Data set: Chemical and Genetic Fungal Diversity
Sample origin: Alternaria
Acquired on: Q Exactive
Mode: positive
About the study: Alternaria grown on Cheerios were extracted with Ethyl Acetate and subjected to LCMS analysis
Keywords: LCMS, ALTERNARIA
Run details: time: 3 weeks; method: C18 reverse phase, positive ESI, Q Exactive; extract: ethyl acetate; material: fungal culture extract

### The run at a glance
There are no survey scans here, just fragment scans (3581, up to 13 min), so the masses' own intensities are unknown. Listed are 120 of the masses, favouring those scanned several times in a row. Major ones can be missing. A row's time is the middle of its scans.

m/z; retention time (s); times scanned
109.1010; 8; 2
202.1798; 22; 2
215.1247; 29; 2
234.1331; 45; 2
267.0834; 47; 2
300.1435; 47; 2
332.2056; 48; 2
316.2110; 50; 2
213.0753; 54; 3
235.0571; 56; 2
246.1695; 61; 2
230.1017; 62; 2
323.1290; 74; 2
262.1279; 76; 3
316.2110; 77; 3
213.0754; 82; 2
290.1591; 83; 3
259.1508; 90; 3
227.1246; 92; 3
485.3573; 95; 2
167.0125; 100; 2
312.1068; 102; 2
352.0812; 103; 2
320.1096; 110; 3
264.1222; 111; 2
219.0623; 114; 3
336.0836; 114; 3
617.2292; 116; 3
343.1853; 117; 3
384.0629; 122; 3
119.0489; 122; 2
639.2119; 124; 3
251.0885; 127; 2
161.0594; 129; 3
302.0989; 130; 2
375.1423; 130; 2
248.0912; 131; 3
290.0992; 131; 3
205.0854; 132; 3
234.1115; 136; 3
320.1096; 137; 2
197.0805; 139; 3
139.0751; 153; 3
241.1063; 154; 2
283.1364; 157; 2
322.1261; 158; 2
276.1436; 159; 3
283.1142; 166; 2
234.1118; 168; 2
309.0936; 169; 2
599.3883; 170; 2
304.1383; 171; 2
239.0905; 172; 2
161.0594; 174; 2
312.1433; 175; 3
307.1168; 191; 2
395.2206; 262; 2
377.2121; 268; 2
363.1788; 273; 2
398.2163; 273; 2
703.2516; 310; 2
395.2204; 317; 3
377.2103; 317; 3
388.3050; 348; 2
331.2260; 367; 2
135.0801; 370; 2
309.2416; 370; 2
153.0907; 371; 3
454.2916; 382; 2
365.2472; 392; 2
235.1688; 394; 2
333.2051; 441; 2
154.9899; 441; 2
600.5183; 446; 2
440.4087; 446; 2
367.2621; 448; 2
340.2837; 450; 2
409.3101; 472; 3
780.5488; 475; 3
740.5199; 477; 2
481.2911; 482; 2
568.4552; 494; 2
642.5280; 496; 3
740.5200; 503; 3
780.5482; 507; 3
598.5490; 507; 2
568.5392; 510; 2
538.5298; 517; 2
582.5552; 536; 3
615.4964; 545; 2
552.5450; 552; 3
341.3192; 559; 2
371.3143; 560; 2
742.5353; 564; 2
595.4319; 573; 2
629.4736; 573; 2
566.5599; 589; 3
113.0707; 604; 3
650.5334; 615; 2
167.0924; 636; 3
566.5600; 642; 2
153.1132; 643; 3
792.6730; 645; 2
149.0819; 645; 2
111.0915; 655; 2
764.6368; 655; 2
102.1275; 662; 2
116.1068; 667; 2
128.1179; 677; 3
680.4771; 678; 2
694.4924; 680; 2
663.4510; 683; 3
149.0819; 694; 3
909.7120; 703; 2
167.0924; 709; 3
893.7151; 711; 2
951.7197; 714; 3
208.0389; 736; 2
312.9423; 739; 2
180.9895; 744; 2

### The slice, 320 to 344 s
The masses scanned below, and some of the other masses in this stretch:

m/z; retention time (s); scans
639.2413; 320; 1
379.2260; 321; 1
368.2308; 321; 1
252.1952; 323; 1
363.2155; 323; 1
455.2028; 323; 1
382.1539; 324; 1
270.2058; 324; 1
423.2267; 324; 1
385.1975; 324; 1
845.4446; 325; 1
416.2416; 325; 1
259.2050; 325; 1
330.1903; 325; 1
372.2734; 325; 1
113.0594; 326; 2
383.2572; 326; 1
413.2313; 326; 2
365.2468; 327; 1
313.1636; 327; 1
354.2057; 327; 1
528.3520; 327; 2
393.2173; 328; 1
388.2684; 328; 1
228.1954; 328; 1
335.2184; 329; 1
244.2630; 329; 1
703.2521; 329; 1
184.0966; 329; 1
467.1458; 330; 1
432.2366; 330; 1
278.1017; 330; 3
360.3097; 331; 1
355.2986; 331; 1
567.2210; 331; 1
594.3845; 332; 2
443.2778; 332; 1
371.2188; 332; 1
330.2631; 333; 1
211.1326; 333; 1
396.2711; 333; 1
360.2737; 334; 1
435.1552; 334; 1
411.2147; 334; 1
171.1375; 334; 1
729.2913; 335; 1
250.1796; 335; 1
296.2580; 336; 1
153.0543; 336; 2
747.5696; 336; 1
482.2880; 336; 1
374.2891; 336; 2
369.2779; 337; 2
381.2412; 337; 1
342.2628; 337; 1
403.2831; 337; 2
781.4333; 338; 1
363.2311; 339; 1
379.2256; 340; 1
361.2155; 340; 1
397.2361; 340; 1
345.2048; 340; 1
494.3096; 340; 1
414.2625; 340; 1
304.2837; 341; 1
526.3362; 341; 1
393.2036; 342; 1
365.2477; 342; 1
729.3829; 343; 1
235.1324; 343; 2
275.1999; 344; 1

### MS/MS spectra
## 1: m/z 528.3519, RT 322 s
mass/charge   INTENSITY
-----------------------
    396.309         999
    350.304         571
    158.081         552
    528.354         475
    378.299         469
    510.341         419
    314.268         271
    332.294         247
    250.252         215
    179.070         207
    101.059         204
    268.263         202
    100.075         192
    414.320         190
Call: Composition C28H50NO8+; not identified further. Estimated probability 0.98. Likely class: Carboxylic acids and derivatives.
Assigned peaks: 100.075: C5H10NO+; 101.059: C5H9O2+; 158.081: C7H12NO3+; 179.070: C10H11O3+; 250.252: C17H32N+; 268.263: C17H34NO+; 314.268: C18H36NO3+; 332.294: C22H38NO+; 350.304: C22H40NO2+; 378.299: C23H40NO3+; 396.309: C23H42NO4+; 414.320: C23H44NO5+; 510.341: C28H48NO7+ (H2O lost); 528.354: C28H50NO8+ (precursor)

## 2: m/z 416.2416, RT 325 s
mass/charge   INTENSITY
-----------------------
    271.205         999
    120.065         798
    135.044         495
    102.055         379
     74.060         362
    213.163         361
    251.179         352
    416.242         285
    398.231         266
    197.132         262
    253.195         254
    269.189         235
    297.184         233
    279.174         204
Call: Composition C24H34NO5+; not identified further. Estimated probability 0.99.
Assigned peaks: 74.060: C3H8NO+; 102.055: C4H8NO2+; 120.065: C4H10NO3+; 135.044: C8H7O2+; 197.132: C15H17+; 213.163: C16H21+; 251.179: C19H23+; 253.195: C19H25+; 269.189: C19H25O+; 271.205: C19H27O+; 279.174: C20H23O+; 297.184: C20H25O2+; 398.231: C24H32NO4+ (H2O lost); 416.242: C24H34NO5+ (precursor)

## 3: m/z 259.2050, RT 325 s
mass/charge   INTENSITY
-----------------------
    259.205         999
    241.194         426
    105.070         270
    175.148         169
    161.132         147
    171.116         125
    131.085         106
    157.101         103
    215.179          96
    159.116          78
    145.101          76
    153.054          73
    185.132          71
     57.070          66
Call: Composition C18H27O+; not identified further. Estimated probability 1.00. Likely class: Fatty Acyls.
Assigned peaks: 57.070: C4H9+; 105.070: C8H9+; 131.085: C10H11+; 145.101: C11H13+; 157.101: C12H13+; 159.116: C12H15+; 161.132: C12H17+ (C6H10O lost); 171.116: C13H15+ (C5H12O lost); 175.148: C13H19+ (C5H8O lost); 185.132: C14H17+ (C4H10O lost); 215.179: C16H23+ (C2H4O lost); 241.194: C18H25+ (H2O lost); 259.205: C18H27O+ (precursor)

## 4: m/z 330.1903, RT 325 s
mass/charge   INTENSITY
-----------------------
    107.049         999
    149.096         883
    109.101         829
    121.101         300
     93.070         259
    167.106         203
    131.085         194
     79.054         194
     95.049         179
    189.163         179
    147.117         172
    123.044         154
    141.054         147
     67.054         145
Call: C16H28NO6+; most likely C16H24O6 as [M+NH4]+. No structure assigned. Estimated probability 0.91.
Assigned peaks: 67.054: C5H7+; 79.054: C6H7+; 93.070: C7H9+; 95.049: C6H7O+; 107.049: C7H7O+; 109.101: C8H13+; 123.044: C7H7O2+; 131.085: C10H11+; 141.054: C7H9O3+; 147.117: C11H15+; 149.096: C10H13O+; 167.106: C10H15O2+; 189.163: C14H21+

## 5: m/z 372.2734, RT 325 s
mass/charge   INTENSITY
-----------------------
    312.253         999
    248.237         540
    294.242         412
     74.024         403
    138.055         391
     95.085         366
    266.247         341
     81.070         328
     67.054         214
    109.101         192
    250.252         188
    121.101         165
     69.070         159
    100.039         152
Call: Composition C20H38NO5+; not identified further. Estimated probability 0.99. Likely class: Carboxylic acids and derivatives.
Assigned peaks: 67.054: C5H7+; 69.070: C5H9+; 74.024: C2H4NO2+; 81.070: C6H9+; 95.085: C7H11+; 100.039: C4H6NO2+; 109.101: C8H13+; 138.055: C7H8NO2+; 248.237: C17H30N+; 250.252: C17H32N+; 266.247: C17H32NO+; 294.242: C18H32NO2+ (C2H6O3 lost); 312.253: C18H34NO3+ (C2H4O2 lost)

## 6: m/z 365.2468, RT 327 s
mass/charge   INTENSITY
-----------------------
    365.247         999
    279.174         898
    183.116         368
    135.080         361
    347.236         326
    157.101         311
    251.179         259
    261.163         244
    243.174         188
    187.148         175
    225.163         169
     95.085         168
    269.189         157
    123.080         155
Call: Composition C25H33O2+; not identified further. Another ion of the same compound would help confirm this. Estimated probability 0.97.
Assigned peaks: 95.085: C7H11+; 123.080: C8H11O+; 135.080: C9H11O+; 157.101: C12H13+; 183.116: C14H15+; 187.148: C14H19+; 225.163: C17H21+; 243.174: C17H23O+; 251.179: C19H23+; 261.163: C20H21+; 269.189: C19H25O+ (C6H8O lost); 279.174: C20H23O+ (C5H10O lost); 347.236: C25H31O+ (H2O lost); 365.247: C25H33O2+ (precursor)

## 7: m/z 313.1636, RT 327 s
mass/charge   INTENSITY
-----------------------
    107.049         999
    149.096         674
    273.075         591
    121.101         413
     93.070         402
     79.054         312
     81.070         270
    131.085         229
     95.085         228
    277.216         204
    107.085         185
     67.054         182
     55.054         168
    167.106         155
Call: Appears at about the same time as scan 4, and the two masses fit one molecule, C16H24O6, as [M+NH4]+ there and [M+H]+ here. That would make the ion C16H25O6+.
Assigned peaks: 55.054: C4H7+; 67.054: C5H7+; 79.054: C6H7+; 81.070: C6H9+; 93.070: C7H9+; 95.085: C7H11+; 107.049: C7H7O+; 107.085: C8H11+; 131.085: C10H11+; 149.096: C10H13O+; 167.106: C10H15O2+

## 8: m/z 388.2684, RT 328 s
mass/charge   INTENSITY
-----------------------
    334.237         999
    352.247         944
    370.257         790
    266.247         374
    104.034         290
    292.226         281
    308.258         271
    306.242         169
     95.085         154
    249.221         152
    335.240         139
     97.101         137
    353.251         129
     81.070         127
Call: C20H38NO6+; most likely C20H37NO6 as [M+H]+. No structure assigned. Estimated probability 0.94.
Assigned peaks: 81.070: C6H9+; 95.085: C7H11+; 97.101: C7H13+; 104.034: C3H6NO3+; 249.221: C17H29O+; 266.247: C17H32NO+; 292.226: C18H30NO2+; 306.242: C19H32NO2+; 308.258: C19H34NO2+ (CH4O4 lost); 334.237: C20H32NO3+ (3 H2O lost); 352.247: C20H34NO4+ (2 H2O lost); 370.257: C20H36NO5+ (H2O lost)

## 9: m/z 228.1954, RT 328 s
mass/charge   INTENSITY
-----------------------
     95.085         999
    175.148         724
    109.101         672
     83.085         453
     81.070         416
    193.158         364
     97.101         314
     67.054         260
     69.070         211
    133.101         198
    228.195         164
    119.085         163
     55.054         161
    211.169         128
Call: Composition C13H26NO2+; not identified further. Estimated probability 1.00. Likely class: Fatty Acyls.
Assigned peaks: 55.054: C4H7+; 67.054: C5H7+; 69.070: C5H9+; 81.070: C6H9+; 83.085: C6H11+; 95.085: C7H11+; 97.101: C7H13+; 109.101: C8H13+; 119.085: C9H11+; 133.101: C10H13+; 175.148: C13H19+ (2 H2O + NH3 lost); 193.158: C13H21O+ (H2O + NH3 lost); 211.169: C13H23O2+ (NH3 lost); 228.195: C13H26NO2+ (precursor)

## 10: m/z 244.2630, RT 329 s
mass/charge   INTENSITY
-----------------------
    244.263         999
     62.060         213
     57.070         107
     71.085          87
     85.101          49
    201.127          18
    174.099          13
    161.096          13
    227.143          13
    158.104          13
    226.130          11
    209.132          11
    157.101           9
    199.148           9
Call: C15H34NO+; most likely C15H33NO as [M+H]+. No structure assigned. Estimated probability 0.96.
Structure candidates for C15H33NO [M+H]+, most likely first: 2-(tridecan-2-ylamino)ethanol, CCCCCCCCCCCC(C)NCCO (0.15); none of these (0.85)
Assigned peaks: 57.070: C4H9+; 62.060: C2H8NO+; 71.085: C5H11+; 85.101: C6H13+; 244.263: C15H34NO+ (precursor)

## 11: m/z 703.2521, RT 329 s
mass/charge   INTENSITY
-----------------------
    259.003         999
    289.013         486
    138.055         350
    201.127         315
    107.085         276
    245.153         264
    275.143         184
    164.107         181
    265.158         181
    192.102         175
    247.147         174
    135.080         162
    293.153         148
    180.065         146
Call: Fragments with one fitting formula: 164.107 C10H14NO+, 138.055 C7H8NO2+, 135.080 C9H11O+, 107.085 C8H11+.

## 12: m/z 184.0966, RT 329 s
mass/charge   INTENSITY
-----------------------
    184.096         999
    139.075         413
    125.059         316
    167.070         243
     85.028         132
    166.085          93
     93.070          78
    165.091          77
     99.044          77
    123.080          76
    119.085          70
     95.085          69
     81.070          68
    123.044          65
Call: Composition C9H14NO3+; not identified further. Estimated probability 1.00.
Assigned peaks: 81.070: C6H9+; 85.028: C4H5O2+ (C5H9NO lost); 93.070: C7H9+ (C2H5NO3 lost); 95.085: C7H11+ (C2H3NO3 lost); 99.044: C5H7O2+ (C4H7NO lost); 123.044: C7H7O2+ (C2H7NO lost); 123.080: C8H11O+ (CH3NO2 lost); 125.059: C7H9O2+ (C2H5NO lost); 139.075: C8H11O2+ (CH3NO lost); 166.085: C9H12NO2+ (H2O lost); 167.070: C9H11O3+ (NH3 lost); 184.096: C9H14NO3+ (precursor)

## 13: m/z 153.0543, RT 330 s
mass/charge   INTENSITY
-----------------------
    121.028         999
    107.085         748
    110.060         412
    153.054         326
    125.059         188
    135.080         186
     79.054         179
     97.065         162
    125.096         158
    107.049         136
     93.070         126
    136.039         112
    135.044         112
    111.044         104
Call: C8H9O3+; most likely C8H8O3 as [M+H]+. No structure assigned. Estimated probability 0.77.
Assigned peaks: 79.054: C6H7+ (C2H2O3 lost); 97.065: C6H9O+ (C2O2 lost); 107.049: C7H7O+ (CH2O2 lost); 111.044: C6H7O2+ (C2H2O lost); 121.028: C7H5O2+ (CH4O lost); 125.059: C7H9O2+ (CO lost); 135.044: C8H7O2+ (H2O lost); 153.054: C8H9O3+ (precursor)

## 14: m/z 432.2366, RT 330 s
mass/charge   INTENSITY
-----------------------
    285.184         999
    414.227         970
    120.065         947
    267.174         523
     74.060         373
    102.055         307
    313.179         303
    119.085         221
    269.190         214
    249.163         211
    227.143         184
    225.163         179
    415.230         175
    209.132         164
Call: Composition C24H34NO6+; not identified further. Estimated probability 1.00.
Assigned peaks: 74.060: C3H8NO+; 102.055: C4H8NO2+; 119.085: C9H11+; 120.065: C4H10NO3+; 209.132: C16H17+; 225.163: C17H21+; 227.143: C16H19O+; 249.163: C19H21+; 267.174: C19H23O+; 269.190: C19H25O+; 285.184: C19H25O2+; 313.179: C20H25O3+; 414.227: C24H32NO5+ (H2O lost)

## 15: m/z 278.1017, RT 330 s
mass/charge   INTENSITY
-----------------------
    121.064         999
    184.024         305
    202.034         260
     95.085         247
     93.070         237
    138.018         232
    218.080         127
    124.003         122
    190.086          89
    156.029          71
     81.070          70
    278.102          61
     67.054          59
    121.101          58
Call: [M+H]+ of C14H15NO5, probably MCA17-1, CC=CC=CC=CC(O)=C1C(=O)NC(CC(=O)O)C1=O. Estimated probability 0.73.
Structure candidates for C14H15NO5 [M+H]+, most likely first: MCA17-1, CC=CC=CC=CC(O)=C1C(=O)NC(CC(=O)O)C1=O (0.73); none of these (0.27)
Assigned peaks: 67.054: C5H7+; 81.070: C6H9+; 93.070: C7H9+; 95.085: C7H11+; 121.064: C8H9O+; 138.018: C6H4NO3+; 156.029: C6H6NO4+; 184.024: C7H6NO5+ (C7H10 lost); 190.086: C11H12NO2+ (C3H4O3 lost); 218.080: C12H12NO3+ (C2H4O2 lost); 278.102: C14H16NO5+ (precursor)

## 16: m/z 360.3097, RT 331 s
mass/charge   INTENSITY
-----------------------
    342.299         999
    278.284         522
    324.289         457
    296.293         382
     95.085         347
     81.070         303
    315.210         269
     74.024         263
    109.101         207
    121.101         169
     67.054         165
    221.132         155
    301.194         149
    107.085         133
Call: C20H42NO4+; most likely C20H41NO4 as [M+H]+. No structure assigned. Estimated probability 0.93.
Assigned peaks: 67.054: C5H7+; 74.024: C2H4NO2+; 81.070: C6H9+; 95.085: C7H11+; 107.085: C8H11+; 109.101: C8H13+; 278.284: C19H36N+; 296.293: C19H38NO+ (CH2O2 + H2O lost); 324.289: C20H38NO2+ (2 H2O lost); 342.299: C20H40NO3+ (H2O lost)

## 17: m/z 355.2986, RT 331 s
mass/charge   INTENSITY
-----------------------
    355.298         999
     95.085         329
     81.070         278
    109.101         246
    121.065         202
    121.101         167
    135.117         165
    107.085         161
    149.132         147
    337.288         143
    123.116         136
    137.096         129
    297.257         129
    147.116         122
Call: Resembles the [M+H-H2O]+ spectrum of 22R-hydroxycholesterol (LMST01010086) (CC(C)CCC(O)C(C)C1CCC2C3CC=C4CC(O)CCC4(C)C3CCC12C, m/z 385.3465); the precursor differs by -C2H6. Ion formula C25H39O+. The link is tentative.
Assigned peaks: 81.070: C6H9+; 95.085: C7H11+; 107.085: C8H11+; 109.101: C8H13+; 121.065: C8H9O+; 123.116: C9H15+; 135.117: C10H15+; 147.116: C11H15+; 149.132: C11H17+; 337.288: C25H37+ (H2O lost); 355.298: C25H39O+ (precursor)

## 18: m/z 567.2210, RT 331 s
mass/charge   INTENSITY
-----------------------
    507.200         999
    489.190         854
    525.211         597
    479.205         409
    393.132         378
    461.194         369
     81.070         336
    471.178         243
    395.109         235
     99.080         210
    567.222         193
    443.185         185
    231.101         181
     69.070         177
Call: Composition C31H35O10+; not identified further. Estimated probability 0.95.
Assigned peaks: 69.070: C5H9+; 81.070: C6H9+; 99.080: C6H11O+; 231.101: C14H15O3+; 393.132: C23H21O6+; 443.185: C28H27O5+; 461.194: C28H29O6+; 471.178: C29H27O6+; 479.205: C28H31O7+ (C3H4O3 lost); 489.190: C29H29O7+ (C2H6O3 lost); 507.200: C29H31O8+ (C2H4O2 lost); 525.211: C29H33O9+ (C2H2O lost); 567.222: C31H35O10+ (precursor)

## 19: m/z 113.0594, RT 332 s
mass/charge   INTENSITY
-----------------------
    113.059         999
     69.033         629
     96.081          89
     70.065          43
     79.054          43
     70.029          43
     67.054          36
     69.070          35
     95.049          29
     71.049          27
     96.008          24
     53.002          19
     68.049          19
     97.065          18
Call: Tentatively (Hydroxyethyl)methacrylate, C=C(C)C(=O)OCCO (C6H10O3, [M+H-H2O]+). Estimated probability 0.67.
Structure candidates for C6H10O3 [M+H-H2O]+, most likely first: (Hydroxyethyl)methacrylate, C=C(C)C(=O)OCCO (0.67); none of these (0.33)
Assigned peaks: 67.054: C5H7+ (CH2O2 lost); 69.033: C4H5O+ (C2H4O lost); 69.070: C5H9+ (CO2 lost); 71.049: C4H7O+ (C2H2O lost); 95.049: C6H7O+ (H2O lost); 113.059: C6H9O2+ (precursor)

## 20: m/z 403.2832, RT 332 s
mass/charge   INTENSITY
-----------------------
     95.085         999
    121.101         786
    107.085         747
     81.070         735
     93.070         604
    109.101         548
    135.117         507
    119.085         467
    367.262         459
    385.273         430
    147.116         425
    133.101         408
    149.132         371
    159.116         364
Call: Tentatively terpestacin, CC1=CCC2(C)C(=O)C(O)=C(C(C)CO)C2CC=C(C)C(O)CCC(C)=CCC1 (C25H38O4, [M+H]+). Estimated probability 0.51.
Structure candidates for C25H38O4 [M+H]+, most likely first: terpestacin, CC1=CCC2(C)C(=O)C(O)=C(C(C)CO)C2CC=C(C)C(O)CCC(C)=CCC1 (0.51); none of these (0.49)
Assigned peaks: 81.070: C6H9+; 93.070: C7H9+; 95.085: C7H11+; 107.085: C8H11+; 109.101: C8H13+; 119.085: C9H11+; 133.101: C10H13+; 135.117: C10H15+; 147.116: C11H15+; 149.132: C11H17+; 159.116: C12H15+; 367.262: C25H35O2+ (2 H2O lost); 385.273: C25H37O3+ (H2O lost)

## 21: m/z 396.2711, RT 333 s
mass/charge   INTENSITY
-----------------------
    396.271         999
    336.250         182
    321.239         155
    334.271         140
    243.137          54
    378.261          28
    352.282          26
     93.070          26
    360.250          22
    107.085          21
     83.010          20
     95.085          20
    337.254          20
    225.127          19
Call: C20H39NNaO5+; most likely C20H39NO5 as [M+Na]+. No structure assigned. Estimated probability 0.96.
Assigned peaks: 83.010: C2H4NaO2+; 93.070: C7H9+; 95.085: C7H11+; 107.085: C8H11+; 321.239: C18H34NaO3+ (C2H5NO2 lost); 334.271: C19H37NNaO2+ (CH2O3 lost); 336.250: C18H35NNaO3+ (C2H4O2 lost); 352.282: C19H39NNaO3+ (CO2 lost); 378.261: C20H37NNaO4+ (H2O lost); 396.271: C20H39NNaO5+ (precursor)

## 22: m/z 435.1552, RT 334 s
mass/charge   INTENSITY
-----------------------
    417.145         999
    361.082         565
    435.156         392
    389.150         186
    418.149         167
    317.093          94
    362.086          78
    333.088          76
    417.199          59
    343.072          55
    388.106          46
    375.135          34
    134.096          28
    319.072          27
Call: C23H28ClO6+; most likely C23H27ClO6 as [M+H]+. No structure assigned. Estimated probability 0.98.
Structure candidates for C23H27ClO6 [M+H]+, most likely first: chaetomugilin D, CCC(C)C=CC1=CC2=C(Cl)C(=O)C3(C)OC4(O)C(C)C(C)OC(=O)C4C3C2=CO1 (0.08); CCC(C)C=CC1=CC2=C(Cl)C(=O)C3OC4(O)C(C)C(C)OC(=O)C4(C)C3C2=CO1 (0.03); none of these (0.89)
Assigned peaks: 317.093: C18H18ClO3+; 333.088: C18H18ClO4+; 361.082: C19H18ClO5+ (C4H10O lost); 389.150: C22H26ClO4+ (CH2O2 lost); 417.145: C23H26ClO5+ (H2O lost); 435.156: C23H28ClO6+ (precursor)

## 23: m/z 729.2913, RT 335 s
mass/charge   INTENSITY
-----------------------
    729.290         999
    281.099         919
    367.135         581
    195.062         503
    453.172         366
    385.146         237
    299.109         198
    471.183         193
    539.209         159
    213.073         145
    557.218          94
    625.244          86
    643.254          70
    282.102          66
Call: C32H50NaO17+; most likely C32H50O17 as [M+Na]+. No structure assigned. Estimated probability 1.00.
Structure candidates for C32H50O17 [M+Na]+, most likely first: CC(O)CC(=O)OC(C)CC(=O)OC(C)CC(=O)OC(C)CC(=O)OC(C)CC(=O)OC(C)CC(=O)OC(C)CC(=O)OC(C)CC(=O)O (in silico) (0.23); none of these (0.77)
Assigned peaks: 195.062: C8H12NaO4+; 213.073: C8H14NaO5+; 281.099: C12H18NaO6+; 299.109: C12H20NaO7+; 367.135: C16H24NaO8+; 385.146: C16H26NaO9+; 453.172: C20H30NaO10+; 471.183: C20H32NaO11+; 539.209: C24H36NaO12+; 557.218: C24H38NaO13+; 625.244: C28H42NaO14+; 643.254: C28H44NaO15+ (C4H6O2 lost); 729.290: C32H50NaO17+ (precursor)

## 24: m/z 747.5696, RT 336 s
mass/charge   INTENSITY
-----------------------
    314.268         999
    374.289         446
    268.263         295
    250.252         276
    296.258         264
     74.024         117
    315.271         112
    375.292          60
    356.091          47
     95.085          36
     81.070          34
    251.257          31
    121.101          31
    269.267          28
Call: Elutes with scan 21, and together they fit one molecule, C20H39NO5, as [M+Na]+ there and [2M+H]+ here. Without that clue: Tentative formulas, best first: C40H79N2O10+, score 0.14. Fragments with one fitting formula: 74.024 C2H4NO2+.

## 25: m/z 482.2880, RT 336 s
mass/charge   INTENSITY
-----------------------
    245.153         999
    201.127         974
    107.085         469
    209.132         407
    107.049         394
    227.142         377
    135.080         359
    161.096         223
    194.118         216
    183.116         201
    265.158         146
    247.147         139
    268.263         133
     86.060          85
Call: Tentative formulas, best first: C29H40NO5+, score 0.22. Fragments with one fitting formula: 135.080 C9H11O+, 107.085 C8H11+, 107.049 C7H7O+, 86.060 C4H8NO+.

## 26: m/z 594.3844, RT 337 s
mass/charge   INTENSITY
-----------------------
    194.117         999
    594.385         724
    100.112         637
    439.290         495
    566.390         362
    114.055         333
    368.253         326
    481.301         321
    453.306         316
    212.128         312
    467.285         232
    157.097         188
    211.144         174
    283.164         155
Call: Level 3: related to the [M+H]+ ion of destruxin B2, CC(C)CC1OC(=O)CCNC(=O)C(C)N(C)C(=O)C(C(C)C)N(C)C(=O)C(C(C)C)NC(=O)C2CCCN2C1=O, with +CH2 (+14.0157 Da). That gives C30H51N5O7 ([M+H]+). The scaffold is a hypothesis.
Assigned peaks: 100.112: C6H14N+; 114.055: C5H8NO2+; 157.097: C7H13N2O2+; 194.117: C11H16NO2+; 211.144: C11H19N2O2+; 212.128: C11H18NO3+; 283.164: C14H23N2O4+; 368.253: C19H34N3O4+; 439.290: C22H39N4O5+; 453.306: C23H41N4O5+; 467.285: C23H39N4O6+; 481.301: C24H41N4O6+; 594.385: C30H52N5O7+ (precursor)

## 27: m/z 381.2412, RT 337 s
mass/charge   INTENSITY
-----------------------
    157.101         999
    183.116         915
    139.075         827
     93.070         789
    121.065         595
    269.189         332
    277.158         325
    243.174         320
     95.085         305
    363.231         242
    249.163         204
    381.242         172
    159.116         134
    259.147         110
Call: Composition C25H33O3+; not identified further. Estimated probability 0.99.
Assigned peaks: 93.070: C7H9+; 95.085: C7H11+; 121.065: C8H9O+; 139.075: C8H11O2+; 157.101: C12H13+; 159.116: C12H15+; 183.116: C14H15+; 243.174: C17H23O+; 249.163: C19H21+; 269.189: C19H25O+; 277.158: C20H21O+; 363.231: C25H31O2+ (H2O lost); 381.242: C25H33O3+ (precursor)

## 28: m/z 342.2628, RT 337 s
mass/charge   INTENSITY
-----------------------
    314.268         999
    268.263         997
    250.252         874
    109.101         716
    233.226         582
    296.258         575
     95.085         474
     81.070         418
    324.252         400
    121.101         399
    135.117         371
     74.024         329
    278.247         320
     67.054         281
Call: Composition C19H36NO4+; not identified further. Estimated probability 0.99.
Assigned peaks: 67.054: C5H7+; 74.024: C2H4NO2+; 81.070: C6H9+; 95.085: C7H11+; 109.101: C8H13+; 135.117: C10H15+; 233.226: C17H29+; 250.252: C17H32N+ (C2H4O4 lost); 268.263: C17H34NO+ (C2H2O3 lost); 278.247: C18H32NO+ (CH2O2 + H2O lost); 296.258: C18H34NO2+ (CH2O2 lost); 314.268: C18H36NO3+ (CO lost); 324.252: C19H34NO3+ (H2O lost)

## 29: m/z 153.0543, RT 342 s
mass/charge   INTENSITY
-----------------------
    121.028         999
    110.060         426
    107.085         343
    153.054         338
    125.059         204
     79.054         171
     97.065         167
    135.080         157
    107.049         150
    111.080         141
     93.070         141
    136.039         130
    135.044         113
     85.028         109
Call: C8H9O3+; most likely C8H8O3 as [M+H]+. No structure assigned. Estimated probability 0.78.
Assigned peaks: 79.054: C6H7+ (C2H2O3 lost); 85.028: C4H5O2+ (C4H4O lost); 97.065: C6H9O+ (C2O2 lost); 107.049: C7H7O+ (CH2O2 lost); 121.028: C7H5O2+ (CH4O lost); 125.059: C7H9O2+ (CO lost); 135.044: C8H7O2+ (H2O lost); 153.054: C8H9O3+ (precursor)

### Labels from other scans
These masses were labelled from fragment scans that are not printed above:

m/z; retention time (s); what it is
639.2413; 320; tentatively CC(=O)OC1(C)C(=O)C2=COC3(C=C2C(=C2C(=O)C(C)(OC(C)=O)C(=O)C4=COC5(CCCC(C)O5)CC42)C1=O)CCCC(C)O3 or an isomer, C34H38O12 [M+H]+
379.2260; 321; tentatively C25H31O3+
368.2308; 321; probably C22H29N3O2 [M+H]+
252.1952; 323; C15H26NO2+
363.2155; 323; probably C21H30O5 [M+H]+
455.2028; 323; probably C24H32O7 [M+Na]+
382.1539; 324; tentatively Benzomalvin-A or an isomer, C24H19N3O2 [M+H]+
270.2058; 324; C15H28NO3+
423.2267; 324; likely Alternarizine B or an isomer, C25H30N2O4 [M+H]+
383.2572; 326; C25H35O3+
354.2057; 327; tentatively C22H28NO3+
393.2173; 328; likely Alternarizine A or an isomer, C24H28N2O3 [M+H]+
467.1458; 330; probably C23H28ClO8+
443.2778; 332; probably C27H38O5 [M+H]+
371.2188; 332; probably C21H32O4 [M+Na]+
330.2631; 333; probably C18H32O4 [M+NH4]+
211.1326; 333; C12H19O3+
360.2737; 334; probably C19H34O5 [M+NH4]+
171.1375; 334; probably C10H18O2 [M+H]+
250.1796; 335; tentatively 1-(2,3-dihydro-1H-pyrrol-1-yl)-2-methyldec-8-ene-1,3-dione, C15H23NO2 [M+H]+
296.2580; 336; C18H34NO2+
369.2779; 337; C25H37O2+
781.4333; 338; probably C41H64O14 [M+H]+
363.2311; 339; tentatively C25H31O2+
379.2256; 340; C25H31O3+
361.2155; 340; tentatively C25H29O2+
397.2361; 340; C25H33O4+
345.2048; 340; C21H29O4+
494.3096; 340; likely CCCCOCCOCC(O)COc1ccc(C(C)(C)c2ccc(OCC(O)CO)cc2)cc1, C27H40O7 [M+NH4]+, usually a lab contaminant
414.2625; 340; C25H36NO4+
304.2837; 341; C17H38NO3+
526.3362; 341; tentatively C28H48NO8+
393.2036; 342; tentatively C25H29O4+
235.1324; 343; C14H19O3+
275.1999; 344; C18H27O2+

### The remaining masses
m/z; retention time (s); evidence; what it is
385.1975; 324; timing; probably [M+Na]+ of the molecule that gives 363.2155 (C21H30O5)
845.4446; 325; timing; probably [2M+H]+ of the molecule that gives 423.2267 (likely Alternarizine B or an isomer)
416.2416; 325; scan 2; C24H34NO5+
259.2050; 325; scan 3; C18H27O+
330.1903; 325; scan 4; probably C16H24O6 [M+NH4]+
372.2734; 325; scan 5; C20H38NO5+
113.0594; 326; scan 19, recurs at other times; tentatively (Hydroxyethyl)methacrylate, C6H10O3 [M+H-H2O]+, usually a lab contaminant (perhaps background, or a peak's tail)
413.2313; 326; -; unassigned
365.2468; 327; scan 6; probably C25H33O2+
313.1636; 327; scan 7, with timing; probably [M+H]+ of the molecule that gives 330.1903 (C16H24O6)
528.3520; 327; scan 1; C28H50NO8+
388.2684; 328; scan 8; probably C20H37NO6 [M+H]+
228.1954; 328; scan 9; C13H26NO2+
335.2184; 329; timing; probably [M+Na]+ of the molecule that gives 330.2631 (C18H32O4)
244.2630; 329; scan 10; probably C15H33NO [M+H]+
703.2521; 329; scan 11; unassigned
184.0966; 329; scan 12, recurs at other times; C9H14NO3+ (perhaps background, or a peak's tail)
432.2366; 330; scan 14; C24H34NO6+
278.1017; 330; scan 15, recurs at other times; likely MCA17-1, C14H15NO5 [M+H]+ (perhaps background, or a peak's tail)
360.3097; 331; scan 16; probably C20H41NO4 [M+H]+
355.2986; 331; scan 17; C25H39O+
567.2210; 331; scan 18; C31H35O10+
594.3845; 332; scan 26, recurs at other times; probably C30H51N5O7 [M+H]+ (perhaps background, or a peak's tail)
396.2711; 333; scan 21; probably C20H39NO5 [M+Na]+
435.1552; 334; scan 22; probably C23H27ClO6 [M+H]+
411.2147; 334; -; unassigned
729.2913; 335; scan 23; probably C32H50O17 [M+Na]+
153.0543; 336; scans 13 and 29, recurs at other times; probably C8H8O3 [M+H]+ (perhaps background, or a peak's tail)
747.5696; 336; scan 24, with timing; probably [2M+H]+ of the molecule that gives 396.2711 (C20H39NO5)
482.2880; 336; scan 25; unassigned
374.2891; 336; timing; probably [M+H]+ of the molecule that gives 396.2711 (C20H39NO5)
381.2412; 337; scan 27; C25H33O3+
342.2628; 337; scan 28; C19H36NO4+
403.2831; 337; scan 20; tentatively terpestacin, C25H38O4 [M+H]+
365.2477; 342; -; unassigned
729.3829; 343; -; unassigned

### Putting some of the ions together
- At 323 s, 2 masses probably come from one molecule, C21H30O5: 363.2155 [M+H]+ and 385.1975 [M+Na]+.
- At 324 s, 2 masses probably come from one molecule, likely Alternarizine B or an isomer (C25H30N2O4): 423.2267 [M+H]+ and 845.4446 [2M+H]+.
- At 325 s, 2 masses probably come from one molecule, C16H24O6: 330.1903 [M+NH4]+ and 313.1636 [M+H]+.
- At 333 s, 2 masses probably come from one molecule, C18H32O4: 330.2631 [M+NH4]+ and 335.2184 [M+Na]+.
- At 333 s, 3 masses probably come from one molecule, C20H39NO5: 396.2711 [M+Na]+, 374.2891 [M+H]+ and 747.5696 [2M+H]+.